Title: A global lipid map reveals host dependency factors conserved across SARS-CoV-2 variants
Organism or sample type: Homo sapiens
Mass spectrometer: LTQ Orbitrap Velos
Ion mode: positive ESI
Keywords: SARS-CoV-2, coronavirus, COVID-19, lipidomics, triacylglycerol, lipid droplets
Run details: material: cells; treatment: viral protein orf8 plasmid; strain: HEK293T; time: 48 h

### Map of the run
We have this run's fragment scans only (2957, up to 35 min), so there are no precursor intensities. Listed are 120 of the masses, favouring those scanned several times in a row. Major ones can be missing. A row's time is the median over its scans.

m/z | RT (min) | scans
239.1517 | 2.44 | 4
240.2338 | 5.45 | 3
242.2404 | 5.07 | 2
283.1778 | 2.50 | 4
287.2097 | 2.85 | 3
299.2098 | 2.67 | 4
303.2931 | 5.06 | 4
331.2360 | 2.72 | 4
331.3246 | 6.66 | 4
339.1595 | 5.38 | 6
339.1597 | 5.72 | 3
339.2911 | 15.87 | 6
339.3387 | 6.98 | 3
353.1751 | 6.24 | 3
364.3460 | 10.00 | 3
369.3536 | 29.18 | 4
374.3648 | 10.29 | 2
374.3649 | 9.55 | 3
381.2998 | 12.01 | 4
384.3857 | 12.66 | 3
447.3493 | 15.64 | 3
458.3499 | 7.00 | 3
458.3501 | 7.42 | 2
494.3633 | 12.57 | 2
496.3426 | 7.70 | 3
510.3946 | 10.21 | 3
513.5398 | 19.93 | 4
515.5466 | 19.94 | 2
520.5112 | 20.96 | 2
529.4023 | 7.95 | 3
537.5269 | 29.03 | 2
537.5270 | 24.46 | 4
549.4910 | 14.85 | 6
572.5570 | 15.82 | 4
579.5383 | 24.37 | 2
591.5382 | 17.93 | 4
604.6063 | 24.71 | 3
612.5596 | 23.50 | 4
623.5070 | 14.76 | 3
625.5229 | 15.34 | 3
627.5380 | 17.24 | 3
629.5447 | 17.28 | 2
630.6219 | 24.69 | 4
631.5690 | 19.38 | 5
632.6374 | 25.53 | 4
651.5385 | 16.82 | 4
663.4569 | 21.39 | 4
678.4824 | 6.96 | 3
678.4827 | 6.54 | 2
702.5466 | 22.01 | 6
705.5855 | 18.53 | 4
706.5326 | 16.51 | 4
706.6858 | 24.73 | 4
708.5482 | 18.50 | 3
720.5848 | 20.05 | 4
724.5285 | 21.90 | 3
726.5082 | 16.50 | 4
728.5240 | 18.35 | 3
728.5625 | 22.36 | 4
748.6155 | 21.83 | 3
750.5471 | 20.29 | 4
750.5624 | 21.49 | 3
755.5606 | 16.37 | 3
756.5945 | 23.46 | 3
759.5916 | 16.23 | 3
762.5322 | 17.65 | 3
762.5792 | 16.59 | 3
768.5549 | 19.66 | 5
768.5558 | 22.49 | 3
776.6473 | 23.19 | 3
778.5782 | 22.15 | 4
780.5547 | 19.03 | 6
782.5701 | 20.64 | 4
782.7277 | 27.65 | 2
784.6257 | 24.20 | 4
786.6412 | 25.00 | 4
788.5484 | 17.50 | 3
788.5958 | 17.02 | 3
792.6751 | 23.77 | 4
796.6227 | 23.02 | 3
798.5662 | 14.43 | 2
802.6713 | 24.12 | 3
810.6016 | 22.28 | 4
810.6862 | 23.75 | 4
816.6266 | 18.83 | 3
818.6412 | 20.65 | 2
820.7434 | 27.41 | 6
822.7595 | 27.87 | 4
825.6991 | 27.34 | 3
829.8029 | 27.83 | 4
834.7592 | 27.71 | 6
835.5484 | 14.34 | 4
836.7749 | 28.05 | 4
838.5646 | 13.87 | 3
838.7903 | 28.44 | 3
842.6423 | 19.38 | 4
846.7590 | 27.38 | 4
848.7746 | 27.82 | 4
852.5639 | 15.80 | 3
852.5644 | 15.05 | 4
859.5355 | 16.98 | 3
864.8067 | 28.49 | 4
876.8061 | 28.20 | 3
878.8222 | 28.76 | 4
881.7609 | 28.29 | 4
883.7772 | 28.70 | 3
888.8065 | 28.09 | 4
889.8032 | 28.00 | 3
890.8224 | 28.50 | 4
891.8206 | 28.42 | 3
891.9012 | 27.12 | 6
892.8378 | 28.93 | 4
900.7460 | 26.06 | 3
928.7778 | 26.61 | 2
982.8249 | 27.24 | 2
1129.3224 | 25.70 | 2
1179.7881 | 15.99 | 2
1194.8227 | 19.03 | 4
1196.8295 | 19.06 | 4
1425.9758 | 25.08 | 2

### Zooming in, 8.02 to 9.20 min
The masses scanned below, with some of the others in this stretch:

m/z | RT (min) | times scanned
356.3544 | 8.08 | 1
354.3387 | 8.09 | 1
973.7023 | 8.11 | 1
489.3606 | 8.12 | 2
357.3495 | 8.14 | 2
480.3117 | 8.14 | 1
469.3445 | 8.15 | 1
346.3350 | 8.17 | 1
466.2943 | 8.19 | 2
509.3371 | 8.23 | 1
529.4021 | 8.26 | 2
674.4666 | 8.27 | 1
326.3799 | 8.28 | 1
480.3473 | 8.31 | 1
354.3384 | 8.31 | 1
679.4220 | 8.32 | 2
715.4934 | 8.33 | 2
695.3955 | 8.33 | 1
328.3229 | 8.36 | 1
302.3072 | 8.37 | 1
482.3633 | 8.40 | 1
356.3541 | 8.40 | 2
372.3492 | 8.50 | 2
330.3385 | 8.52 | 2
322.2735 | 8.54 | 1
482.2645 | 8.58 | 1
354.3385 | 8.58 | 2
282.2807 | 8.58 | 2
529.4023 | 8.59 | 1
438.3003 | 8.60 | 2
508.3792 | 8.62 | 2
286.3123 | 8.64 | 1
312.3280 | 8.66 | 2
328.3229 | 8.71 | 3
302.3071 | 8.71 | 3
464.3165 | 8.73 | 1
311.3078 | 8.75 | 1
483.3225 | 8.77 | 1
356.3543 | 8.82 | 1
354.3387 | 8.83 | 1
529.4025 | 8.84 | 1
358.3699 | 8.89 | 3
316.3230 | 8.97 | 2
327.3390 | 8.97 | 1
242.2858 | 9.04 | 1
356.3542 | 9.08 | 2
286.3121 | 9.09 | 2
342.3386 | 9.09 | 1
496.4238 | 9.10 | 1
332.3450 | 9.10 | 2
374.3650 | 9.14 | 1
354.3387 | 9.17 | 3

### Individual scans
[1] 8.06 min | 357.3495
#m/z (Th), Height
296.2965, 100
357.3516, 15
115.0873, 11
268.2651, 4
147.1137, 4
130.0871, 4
Likely formula C21H44N2O2 ([M+H]+, ion C21H45N2O2+).
Ranked candidates for C21H44N2O2 [M+H]+:
  3-(hexadecanoylamino)-N,N-dimethylpropan-1-amine oxide, CCCCCCCCCCCCCCCC(=O)NCCC[N+](C)(C)[O-] 0.15
  N-[3-(2-hydroxyethylamino)propyl]hexadecanamide, CCCCCCCCCCCCCCCC(=O)NCCCNCCO 0.07
  not listed 0.78

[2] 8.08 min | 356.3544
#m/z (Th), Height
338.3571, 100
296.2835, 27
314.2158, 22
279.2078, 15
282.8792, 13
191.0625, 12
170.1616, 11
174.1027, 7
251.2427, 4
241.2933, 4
Best ion formula, uncertain: C22H46NO2+. Some main peaks are unassigned, so the spectrum may be mixed.

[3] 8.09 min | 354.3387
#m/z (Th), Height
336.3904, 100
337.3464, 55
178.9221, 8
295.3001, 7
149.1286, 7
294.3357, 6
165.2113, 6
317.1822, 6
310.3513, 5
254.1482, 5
Best ion formula, uncertain: C22H44NO2+. Some main peaks are unassigned, so the spectrum may be mixed.

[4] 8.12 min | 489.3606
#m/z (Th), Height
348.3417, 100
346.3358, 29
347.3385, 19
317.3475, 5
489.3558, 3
Composition C30H49O5+; not identified further. A better scan would help confirm this.
Ranked candidates for C30H48O5 [M+H]+:
  bayogenin, CC1(C)CCC2(C(=O)O)CCC3(C)C(=CCC4C5(C)CC(O)C(O)C(C)(CO)C5CCC43C)C2C1 0.11
  not listed 0.89

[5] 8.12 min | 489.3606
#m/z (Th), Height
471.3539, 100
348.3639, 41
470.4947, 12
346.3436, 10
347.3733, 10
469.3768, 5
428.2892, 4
Composition C30H49O5+; not identified further. A better scan would help confirm this.

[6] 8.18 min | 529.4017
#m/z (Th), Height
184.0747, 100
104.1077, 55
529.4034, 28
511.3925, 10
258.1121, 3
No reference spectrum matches. Tentative formulas, best first: C32H53N2O4+ 0.75. Top candidate: [M+H]+ of C32H52N2O4. Small ions: 104.1077 C5H14NO+. Possible markers: 104.1077 (choline).

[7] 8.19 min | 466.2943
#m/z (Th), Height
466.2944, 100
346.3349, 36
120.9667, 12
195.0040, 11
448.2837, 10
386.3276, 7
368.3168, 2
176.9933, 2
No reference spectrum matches. No formula scored well. Neutral losses: H2O to 448.2837, HPO3 to 386.3276.

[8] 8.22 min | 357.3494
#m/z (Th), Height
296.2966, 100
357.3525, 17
Likely formula C21H44N2O2 ([M+H]+, ion C21H45N2O2+). A better scan would help confirm this.
Ranked candidates for C21H44N2O2 [M+H]+:
  3-(hexadecanoylamino)-N,N-dimethylpropan-1-amine oxide, CCCCCCCCCCCCCCCC(=O)NCCC[N+](C)(C)[O-] 0.45
  not listed 0.55

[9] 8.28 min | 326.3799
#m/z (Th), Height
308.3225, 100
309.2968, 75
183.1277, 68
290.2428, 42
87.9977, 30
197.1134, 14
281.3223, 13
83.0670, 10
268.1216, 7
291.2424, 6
Best ion formula, uncertain: C22H48N+. Some main peaks are unassigned, so the spectrum may be mixed.

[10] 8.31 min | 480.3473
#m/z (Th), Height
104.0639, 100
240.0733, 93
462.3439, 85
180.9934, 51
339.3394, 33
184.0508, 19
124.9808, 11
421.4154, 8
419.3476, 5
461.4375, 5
Best ion formula, uncertain: C24H51NO6P+. A better scan would help confirm this.

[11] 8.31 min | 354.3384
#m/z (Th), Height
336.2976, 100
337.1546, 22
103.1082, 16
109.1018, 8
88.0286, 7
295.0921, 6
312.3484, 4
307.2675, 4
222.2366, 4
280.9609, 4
Best ion formula, uncertain: C22H44NO2+. Some main peaks are unassigned, so the spectrum may be mixed.

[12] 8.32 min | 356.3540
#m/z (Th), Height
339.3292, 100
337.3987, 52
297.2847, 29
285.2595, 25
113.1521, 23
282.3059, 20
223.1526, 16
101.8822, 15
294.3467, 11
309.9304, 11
Composition C22H46NO2+; not identified further. Some main peaks are unassigned, so the spectrum may be mixed.

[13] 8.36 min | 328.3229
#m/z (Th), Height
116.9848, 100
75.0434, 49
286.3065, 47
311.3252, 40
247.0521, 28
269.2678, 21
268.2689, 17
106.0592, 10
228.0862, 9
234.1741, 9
Best ion formula, uncertain: C20H42NO2+. Some main peaks are unassigned, so the spectrum may be mixed.

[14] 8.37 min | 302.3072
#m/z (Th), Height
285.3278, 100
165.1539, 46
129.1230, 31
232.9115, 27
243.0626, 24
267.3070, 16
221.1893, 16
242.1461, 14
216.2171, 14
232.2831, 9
Best ion formula, uncertain: C18H40NO2+. Some main peaks are unassigned, so the spectrum may be mixed.

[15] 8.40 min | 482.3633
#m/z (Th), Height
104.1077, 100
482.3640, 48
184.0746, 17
Fragment formulas: 184.0746 C5H15NO4P+, 104.1077 C5H14NO+. Probably LPC O-16:0, C24H52NO6P, as [M+H]+.

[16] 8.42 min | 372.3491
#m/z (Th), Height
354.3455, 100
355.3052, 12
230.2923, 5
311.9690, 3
Best ion formula, uncertain: C22H46NO3+. Some main peaks are unassigned, so the spectrum may be mixed.

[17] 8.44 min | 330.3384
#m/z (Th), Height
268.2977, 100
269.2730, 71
Composition C20H44NO2+; not identified further.

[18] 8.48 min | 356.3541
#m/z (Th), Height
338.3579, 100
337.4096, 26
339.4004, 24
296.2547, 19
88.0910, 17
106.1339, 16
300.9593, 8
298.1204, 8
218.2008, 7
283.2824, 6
Best ion formula, uncertain: C22H46NO2+. Some main peaks are unassigned, so the spectrum may be mixed.

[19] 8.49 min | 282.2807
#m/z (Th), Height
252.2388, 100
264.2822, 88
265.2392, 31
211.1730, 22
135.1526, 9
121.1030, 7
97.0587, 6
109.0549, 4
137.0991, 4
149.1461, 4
Composition C18H36NO+; not identified further. Some main peaks are unassigned, so the spectrum may be mixed.

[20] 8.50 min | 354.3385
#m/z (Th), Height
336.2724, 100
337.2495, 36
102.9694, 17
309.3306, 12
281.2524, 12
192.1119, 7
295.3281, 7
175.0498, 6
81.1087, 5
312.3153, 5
Best ion formula, uncertain: C22H44NO2+. A better scan would help confirm this. Some main peaks are unassigned, so the spectrum may be mixed.

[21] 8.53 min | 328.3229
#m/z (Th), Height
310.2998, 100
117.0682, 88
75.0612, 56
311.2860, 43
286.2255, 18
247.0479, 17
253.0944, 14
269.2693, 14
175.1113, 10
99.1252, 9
Best ion formula, uncertain: C20H42NO2+. Some main peaks are unassigned, so the spectrum may be mixed.

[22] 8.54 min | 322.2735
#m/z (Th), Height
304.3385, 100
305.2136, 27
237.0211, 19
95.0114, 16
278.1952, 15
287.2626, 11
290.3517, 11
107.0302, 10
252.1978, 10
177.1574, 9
Composition C18H37NNaO2+; not identified further. This ion alone may not settle the call. Some main peaks are unassigned, so the spectrum may be mixed.

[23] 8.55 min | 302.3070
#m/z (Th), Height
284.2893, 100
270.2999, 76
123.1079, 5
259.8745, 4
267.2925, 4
Best ion formula, uncertain: C18H40NO2+. Some main peaks are unassigned, so the spectrum may be mixed.

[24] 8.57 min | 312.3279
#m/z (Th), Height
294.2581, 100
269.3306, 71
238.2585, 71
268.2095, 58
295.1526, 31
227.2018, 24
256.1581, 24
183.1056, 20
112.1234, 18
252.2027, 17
Composition C20H42NO+; not identified further. A better scan would help confirm this. Some main peaks are unassigned, so the spectrum may be mixed.

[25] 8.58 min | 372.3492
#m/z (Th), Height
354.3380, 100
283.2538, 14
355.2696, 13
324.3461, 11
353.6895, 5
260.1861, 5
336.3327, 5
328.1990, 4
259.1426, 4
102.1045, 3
Likely formula C22H45NO3 ([M+H]+, ion C22H46NO3+).

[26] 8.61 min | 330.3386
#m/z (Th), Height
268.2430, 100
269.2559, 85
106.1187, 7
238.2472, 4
Composition C20H44NO2+; not identified further. A better scan would help confirm this. Some main peaks are unassigned, so the spectrum may be mixed.

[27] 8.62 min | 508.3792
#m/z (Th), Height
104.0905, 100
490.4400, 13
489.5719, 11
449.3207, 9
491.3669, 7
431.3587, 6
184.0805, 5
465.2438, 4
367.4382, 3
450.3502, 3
Best ion formula, uncertain: C26H55NO6P+. A better scan would help confirm this.

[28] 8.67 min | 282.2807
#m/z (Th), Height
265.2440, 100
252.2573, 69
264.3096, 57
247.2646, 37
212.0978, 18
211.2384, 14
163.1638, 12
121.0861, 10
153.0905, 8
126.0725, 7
Best ion formula, uncertain: C18H36NO+. Some main peaks are unassigned, so the spectrum may be mixed.

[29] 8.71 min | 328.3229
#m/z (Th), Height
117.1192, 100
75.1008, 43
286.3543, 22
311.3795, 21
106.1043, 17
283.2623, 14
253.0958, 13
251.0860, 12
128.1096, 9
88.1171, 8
Composition C20H42NO2+; not identified further. Some main peaks are unassigned, so the spectrum may be mixed.

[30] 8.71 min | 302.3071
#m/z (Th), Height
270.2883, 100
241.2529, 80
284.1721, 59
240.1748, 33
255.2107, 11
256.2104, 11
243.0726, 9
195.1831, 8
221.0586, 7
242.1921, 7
Composition C18H40NO2+; not identified further. Some main peaks are unassigned, so the spectrum may be mixed.

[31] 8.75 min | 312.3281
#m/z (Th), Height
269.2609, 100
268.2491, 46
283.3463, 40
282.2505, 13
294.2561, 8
Best ion formula, uncertain: C20H42NO+. This ion alone may not settle the call. Some main peaks are unassigned, so the spectrum may be mixed.

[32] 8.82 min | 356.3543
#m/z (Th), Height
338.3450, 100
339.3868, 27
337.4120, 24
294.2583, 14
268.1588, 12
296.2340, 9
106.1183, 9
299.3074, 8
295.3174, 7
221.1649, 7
Composition C22H46NO2+; not identified further.

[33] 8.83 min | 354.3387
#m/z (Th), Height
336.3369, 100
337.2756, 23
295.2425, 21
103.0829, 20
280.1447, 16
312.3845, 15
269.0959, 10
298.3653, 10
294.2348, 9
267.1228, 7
Best ion formula, uncertain: C22H44NO2+. Some main peaks are unassigned, so the spectrum may be mixed.

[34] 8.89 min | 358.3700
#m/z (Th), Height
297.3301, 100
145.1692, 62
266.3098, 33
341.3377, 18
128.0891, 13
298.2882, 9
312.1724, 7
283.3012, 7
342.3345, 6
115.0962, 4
Best ion formula, uncertain: C22H48NO2+. Some main peaks are unassigned, so the spectrum may be mixed.

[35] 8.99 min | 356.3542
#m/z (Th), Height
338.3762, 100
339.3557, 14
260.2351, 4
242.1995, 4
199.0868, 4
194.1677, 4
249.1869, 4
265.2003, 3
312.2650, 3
Best ion formula, uncertain: C22H46NO2+. Some main peaks are unassigned, so the spectrum may be mixed.

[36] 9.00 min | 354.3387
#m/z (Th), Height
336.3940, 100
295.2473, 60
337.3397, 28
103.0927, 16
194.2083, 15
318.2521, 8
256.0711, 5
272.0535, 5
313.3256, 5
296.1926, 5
Best ion formula, uncertain: C22H44NO2+. Some main peaks are unassigned, so the spectrum may be mixed.

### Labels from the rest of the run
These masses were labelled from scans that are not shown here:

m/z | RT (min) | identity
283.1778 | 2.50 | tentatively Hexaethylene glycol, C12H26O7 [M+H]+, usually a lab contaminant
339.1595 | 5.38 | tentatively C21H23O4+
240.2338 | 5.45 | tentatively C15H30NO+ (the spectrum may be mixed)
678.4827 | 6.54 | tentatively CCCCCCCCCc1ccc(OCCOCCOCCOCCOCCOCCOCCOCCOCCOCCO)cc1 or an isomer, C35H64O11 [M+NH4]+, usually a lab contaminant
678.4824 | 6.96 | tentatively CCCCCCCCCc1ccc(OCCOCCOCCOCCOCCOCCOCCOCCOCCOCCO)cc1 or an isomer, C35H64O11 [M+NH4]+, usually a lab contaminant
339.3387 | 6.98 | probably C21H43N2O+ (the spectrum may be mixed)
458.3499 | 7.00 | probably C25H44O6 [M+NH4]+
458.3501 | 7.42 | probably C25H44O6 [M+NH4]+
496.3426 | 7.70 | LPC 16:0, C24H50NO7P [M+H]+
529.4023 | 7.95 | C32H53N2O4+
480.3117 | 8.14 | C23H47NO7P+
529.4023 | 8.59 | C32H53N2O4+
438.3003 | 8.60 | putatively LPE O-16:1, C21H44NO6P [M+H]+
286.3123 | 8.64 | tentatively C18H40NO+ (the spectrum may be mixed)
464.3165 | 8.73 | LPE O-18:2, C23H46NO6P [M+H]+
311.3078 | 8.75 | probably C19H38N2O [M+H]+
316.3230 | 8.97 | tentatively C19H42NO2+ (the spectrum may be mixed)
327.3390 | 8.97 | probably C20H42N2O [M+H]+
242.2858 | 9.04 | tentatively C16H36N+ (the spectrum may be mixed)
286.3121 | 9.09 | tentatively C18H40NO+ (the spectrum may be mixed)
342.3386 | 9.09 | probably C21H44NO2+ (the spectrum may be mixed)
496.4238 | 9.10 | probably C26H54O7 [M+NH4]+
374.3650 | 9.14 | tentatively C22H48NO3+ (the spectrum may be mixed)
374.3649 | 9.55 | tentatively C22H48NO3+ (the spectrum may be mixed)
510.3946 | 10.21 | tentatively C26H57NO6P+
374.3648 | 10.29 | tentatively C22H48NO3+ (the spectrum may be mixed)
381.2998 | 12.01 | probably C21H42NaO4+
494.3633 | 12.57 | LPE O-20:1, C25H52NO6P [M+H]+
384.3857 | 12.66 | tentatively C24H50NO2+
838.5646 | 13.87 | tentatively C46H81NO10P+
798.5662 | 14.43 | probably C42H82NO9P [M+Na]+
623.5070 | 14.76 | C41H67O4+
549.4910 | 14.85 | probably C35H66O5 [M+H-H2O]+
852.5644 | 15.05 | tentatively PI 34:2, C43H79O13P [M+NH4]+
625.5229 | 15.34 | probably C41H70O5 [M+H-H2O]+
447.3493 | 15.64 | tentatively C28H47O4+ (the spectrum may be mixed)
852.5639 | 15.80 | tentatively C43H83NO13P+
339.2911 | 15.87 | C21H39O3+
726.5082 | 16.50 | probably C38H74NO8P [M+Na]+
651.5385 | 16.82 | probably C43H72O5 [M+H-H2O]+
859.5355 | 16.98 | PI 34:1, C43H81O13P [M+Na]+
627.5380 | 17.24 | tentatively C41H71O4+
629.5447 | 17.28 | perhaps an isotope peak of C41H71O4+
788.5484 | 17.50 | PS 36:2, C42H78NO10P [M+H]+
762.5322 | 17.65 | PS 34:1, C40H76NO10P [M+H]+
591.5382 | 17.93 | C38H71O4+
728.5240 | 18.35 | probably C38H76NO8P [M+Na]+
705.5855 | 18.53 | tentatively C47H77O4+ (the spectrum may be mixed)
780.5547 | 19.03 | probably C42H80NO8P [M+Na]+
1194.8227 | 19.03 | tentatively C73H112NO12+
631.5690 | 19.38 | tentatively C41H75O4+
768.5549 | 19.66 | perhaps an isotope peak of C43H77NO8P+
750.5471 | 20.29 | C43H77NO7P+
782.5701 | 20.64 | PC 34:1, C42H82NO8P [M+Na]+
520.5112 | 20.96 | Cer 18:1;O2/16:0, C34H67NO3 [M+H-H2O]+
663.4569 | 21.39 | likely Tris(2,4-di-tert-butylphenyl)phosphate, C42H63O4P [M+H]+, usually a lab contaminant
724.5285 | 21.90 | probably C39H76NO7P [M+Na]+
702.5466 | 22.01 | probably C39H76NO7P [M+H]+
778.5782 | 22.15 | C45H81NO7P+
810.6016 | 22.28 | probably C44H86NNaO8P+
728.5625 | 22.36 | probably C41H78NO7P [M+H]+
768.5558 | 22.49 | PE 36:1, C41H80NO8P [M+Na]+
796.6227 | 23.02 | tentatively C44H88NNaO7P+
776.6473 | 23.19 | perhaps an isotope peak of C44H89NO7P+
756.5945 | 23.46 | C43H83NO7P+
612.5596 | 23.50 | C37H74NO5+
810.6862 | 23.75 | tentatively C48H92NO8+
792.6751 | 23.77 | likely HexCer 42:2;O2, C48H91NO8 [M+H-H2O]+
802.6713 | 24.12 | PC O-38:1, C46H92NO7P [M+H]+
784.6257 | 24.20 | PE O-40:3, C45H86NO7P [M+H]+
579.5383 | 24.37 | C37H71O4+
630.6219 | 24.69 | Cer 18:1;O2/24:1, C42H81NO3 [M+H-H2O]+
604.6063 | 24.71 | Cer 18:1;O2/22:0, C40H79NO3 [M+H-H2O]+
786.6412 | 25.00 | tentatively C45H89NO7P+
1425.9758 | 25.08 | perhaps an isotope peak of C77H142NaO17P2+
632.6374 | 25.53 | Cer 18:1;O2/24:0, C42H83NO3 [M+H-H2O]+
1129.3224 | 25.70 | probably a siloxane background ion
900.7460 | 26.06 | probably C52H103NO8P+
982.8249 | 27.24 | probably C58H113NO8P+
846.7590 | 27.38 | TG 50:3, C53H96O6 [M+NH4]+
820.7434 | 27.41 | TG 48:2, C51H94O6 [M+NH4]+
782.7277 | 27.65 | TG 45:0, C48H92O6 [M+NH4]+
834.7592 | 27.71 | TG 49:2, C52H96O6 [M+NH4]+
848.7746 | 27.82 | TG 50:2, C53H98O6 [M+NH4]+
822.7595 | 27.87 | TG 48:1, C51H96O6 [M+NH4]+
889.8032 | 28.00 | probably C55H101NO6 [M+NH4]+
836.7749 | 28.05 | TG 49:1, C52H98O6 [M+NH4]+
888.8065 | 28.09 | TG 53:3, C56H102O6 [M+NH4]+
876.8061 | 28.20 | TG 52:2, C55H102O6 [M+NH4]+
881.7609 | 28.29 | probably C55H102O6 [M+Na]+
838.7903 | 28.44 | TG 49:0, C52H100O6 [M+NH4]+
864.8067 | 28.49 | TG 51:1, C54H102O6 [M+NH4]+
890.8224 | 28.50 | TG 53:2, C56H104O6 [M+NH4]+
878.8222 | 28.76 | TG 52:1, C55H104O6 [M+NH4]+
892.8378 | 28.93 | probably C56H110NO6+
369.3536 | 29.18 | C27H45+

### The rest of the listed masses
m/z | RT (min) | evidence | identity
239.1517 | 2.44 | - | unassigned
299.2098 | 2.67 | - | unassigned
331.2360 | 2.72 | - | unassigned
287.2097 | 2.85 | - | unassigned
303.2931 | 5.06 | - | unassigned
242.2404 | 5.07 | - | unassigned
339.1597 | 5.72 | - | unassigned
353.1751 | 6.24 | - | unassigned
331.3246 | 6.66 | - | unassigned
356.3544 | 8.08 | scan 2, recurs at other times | tentatively C22H46NO2+ (the spectrum may be mixed) (perhaps background, or a peak's tail)
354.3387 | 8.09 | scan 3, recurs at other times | tentatively C22H44NO2+ (the spectrum may be mixed) (perhaps background, or a peak's tail)
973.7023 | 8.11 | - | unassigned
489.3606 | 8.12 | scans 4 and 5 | probably C30H49O5+
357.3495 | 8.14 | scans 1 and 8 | probably C21H44N2O2 [M+H]+
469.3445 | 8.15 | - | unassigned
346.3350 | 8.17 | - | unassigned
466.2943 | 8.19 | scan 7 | unassigned
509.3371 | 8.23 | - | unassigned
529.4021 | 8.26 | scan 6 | unassigned
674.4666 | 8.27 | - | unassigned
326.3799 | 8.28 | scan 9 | tentatively C22H48N+ (the spectrum may be mixed)
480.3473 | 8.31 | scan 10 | tentatively C24H51NO6P+
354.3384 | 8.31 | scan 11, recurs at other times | tentatively C22H44NO2+ (the spectrum may be mixed) (perhaps background, or a peak's tail)
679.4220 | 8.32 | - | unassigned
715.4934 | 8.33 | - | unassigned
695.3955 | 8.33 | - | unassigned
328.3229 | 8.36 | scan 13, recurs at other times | tentatively C20H42NO2+ (the spectrum may be mixed) (perhaps background, or a peak's tail)
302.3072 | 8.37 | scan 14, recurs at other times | tentatively C18H40NO2+ (the spectrum may be mixed) (perhaps background, or a peak's tail)
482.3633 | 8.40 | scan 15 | likely LPC O-16:0, C24H52NO6P [M+H]+
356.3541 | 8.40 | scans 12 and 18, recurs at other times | probably C22H46NO2+ (the spectrum may be mixed) (perhaps background, or a peak's tail)
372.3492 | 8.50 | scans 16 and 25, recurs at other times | probably C22H45NO3 [M+H]+ (perhaps background, or a peak's tail)
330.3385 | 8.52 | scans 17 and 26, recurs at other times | probably C20H44NO2+ (perhaps background, or a peak's tail)
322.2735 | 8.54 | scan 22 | probably C18H37NNaO2+ (the spectrum may be mixed)
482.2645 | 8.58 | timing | probably [M+2Na-H]+ of the molecule that gives 438.3003 (putatively LPE O-16:1)
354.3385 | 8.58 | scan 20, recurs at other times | tentatively C22H44NO2+ (the spectrum may be mixed) (perhaps background, or a peak's tail)
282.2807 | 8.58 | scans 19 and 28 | probably C18H36NO+ (the spectrum may be mixed)
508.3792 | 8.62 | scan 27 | tentatively C26H55NO6P+
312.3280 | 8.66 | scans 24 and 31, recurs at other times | probably C20H42NO+ (the spectrum may be mixed) (perhaps background, or a peak's tail)
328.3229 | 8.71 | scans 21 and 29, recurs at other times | tentatively C20H42NO2+ (the spectrum may be mixed) (perhaps background, or a peak's tail)
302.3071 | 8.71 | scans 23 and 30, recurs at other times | tentatively C18H40NO2+ (the spectrum may be mixed) (perhaps background, or a peak's tail)
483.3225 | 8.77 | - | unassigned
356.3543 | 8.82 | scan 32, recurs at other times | probably C22H46NO2+ (perhaps background, or a peak's tail)
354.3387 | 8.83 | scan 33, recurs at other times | tentatively C22H44NO2+ (the spectrum may be mixed) (perhaps background, or a peak's tail)
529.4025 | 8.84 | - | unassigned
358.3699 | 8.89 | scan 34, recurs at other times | tentatively C22H48NO2+ (the spectrum may be mixed) (perhaps background, or a peak's tail)
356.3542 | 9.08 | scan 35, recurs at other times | tentatively C22H46NO2+ (the spectrum may be mixed) (perhaps background, or a peak's tail)
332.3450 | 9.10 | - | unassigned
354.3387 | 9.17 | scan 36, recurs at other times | tentatively C22H44NO2+ (the spectrum may be mixed) (perhaps background, or a peak's tail)
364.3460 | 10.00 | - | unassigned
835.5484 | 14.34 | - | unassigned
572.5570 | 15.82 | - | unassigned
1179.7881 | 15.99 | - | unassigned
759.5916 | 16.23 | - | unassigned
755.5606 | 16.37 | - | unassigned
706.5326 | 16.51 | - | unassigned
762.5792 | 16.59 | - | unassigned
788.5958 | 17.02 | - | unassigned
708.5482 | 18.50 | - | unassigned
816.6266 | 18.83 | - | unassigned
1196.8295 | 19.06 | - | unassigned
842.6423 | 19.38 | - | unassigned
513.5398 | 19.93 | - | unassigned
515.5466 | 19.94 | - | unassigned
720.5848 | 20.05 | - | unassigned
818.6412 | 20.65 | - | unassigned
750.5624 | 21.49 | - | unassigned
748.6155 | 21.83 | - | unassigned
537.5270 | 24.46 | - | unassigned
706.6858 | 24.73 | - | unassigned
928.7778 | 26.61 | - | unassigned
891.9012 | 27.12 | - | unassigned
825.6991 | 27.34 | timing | probably [M+Na]+ of the molecule that gives 820.7434 (TG 48:2)
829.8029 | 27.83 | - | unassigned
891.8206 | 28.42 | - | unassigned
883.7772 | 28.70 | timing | probably [M+Na]+ of the molecule that gives 878.8222 (TG 52:1)
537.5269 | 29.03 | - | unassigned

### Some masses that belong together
- At 8.60 min, 2 masses probably come from one molecule, putatively LPE O-16:1 (C21H44NO6P): 438.3003 [M+H]+ and 482.2645 [M+2Na-H]+.
- At 27.41 min, 2 masses probably come from one molecule, TG 48:2 (C51H94O6): 820.7434 [M+NH4]+ and 825.6991 [M+Na]+.
- At 28.76 min, 2 masses probably come from one molecule, TG 52:1 (C55H104O6): 878.8222 [M+NH4]+ and 883.7772 [M+Na]+.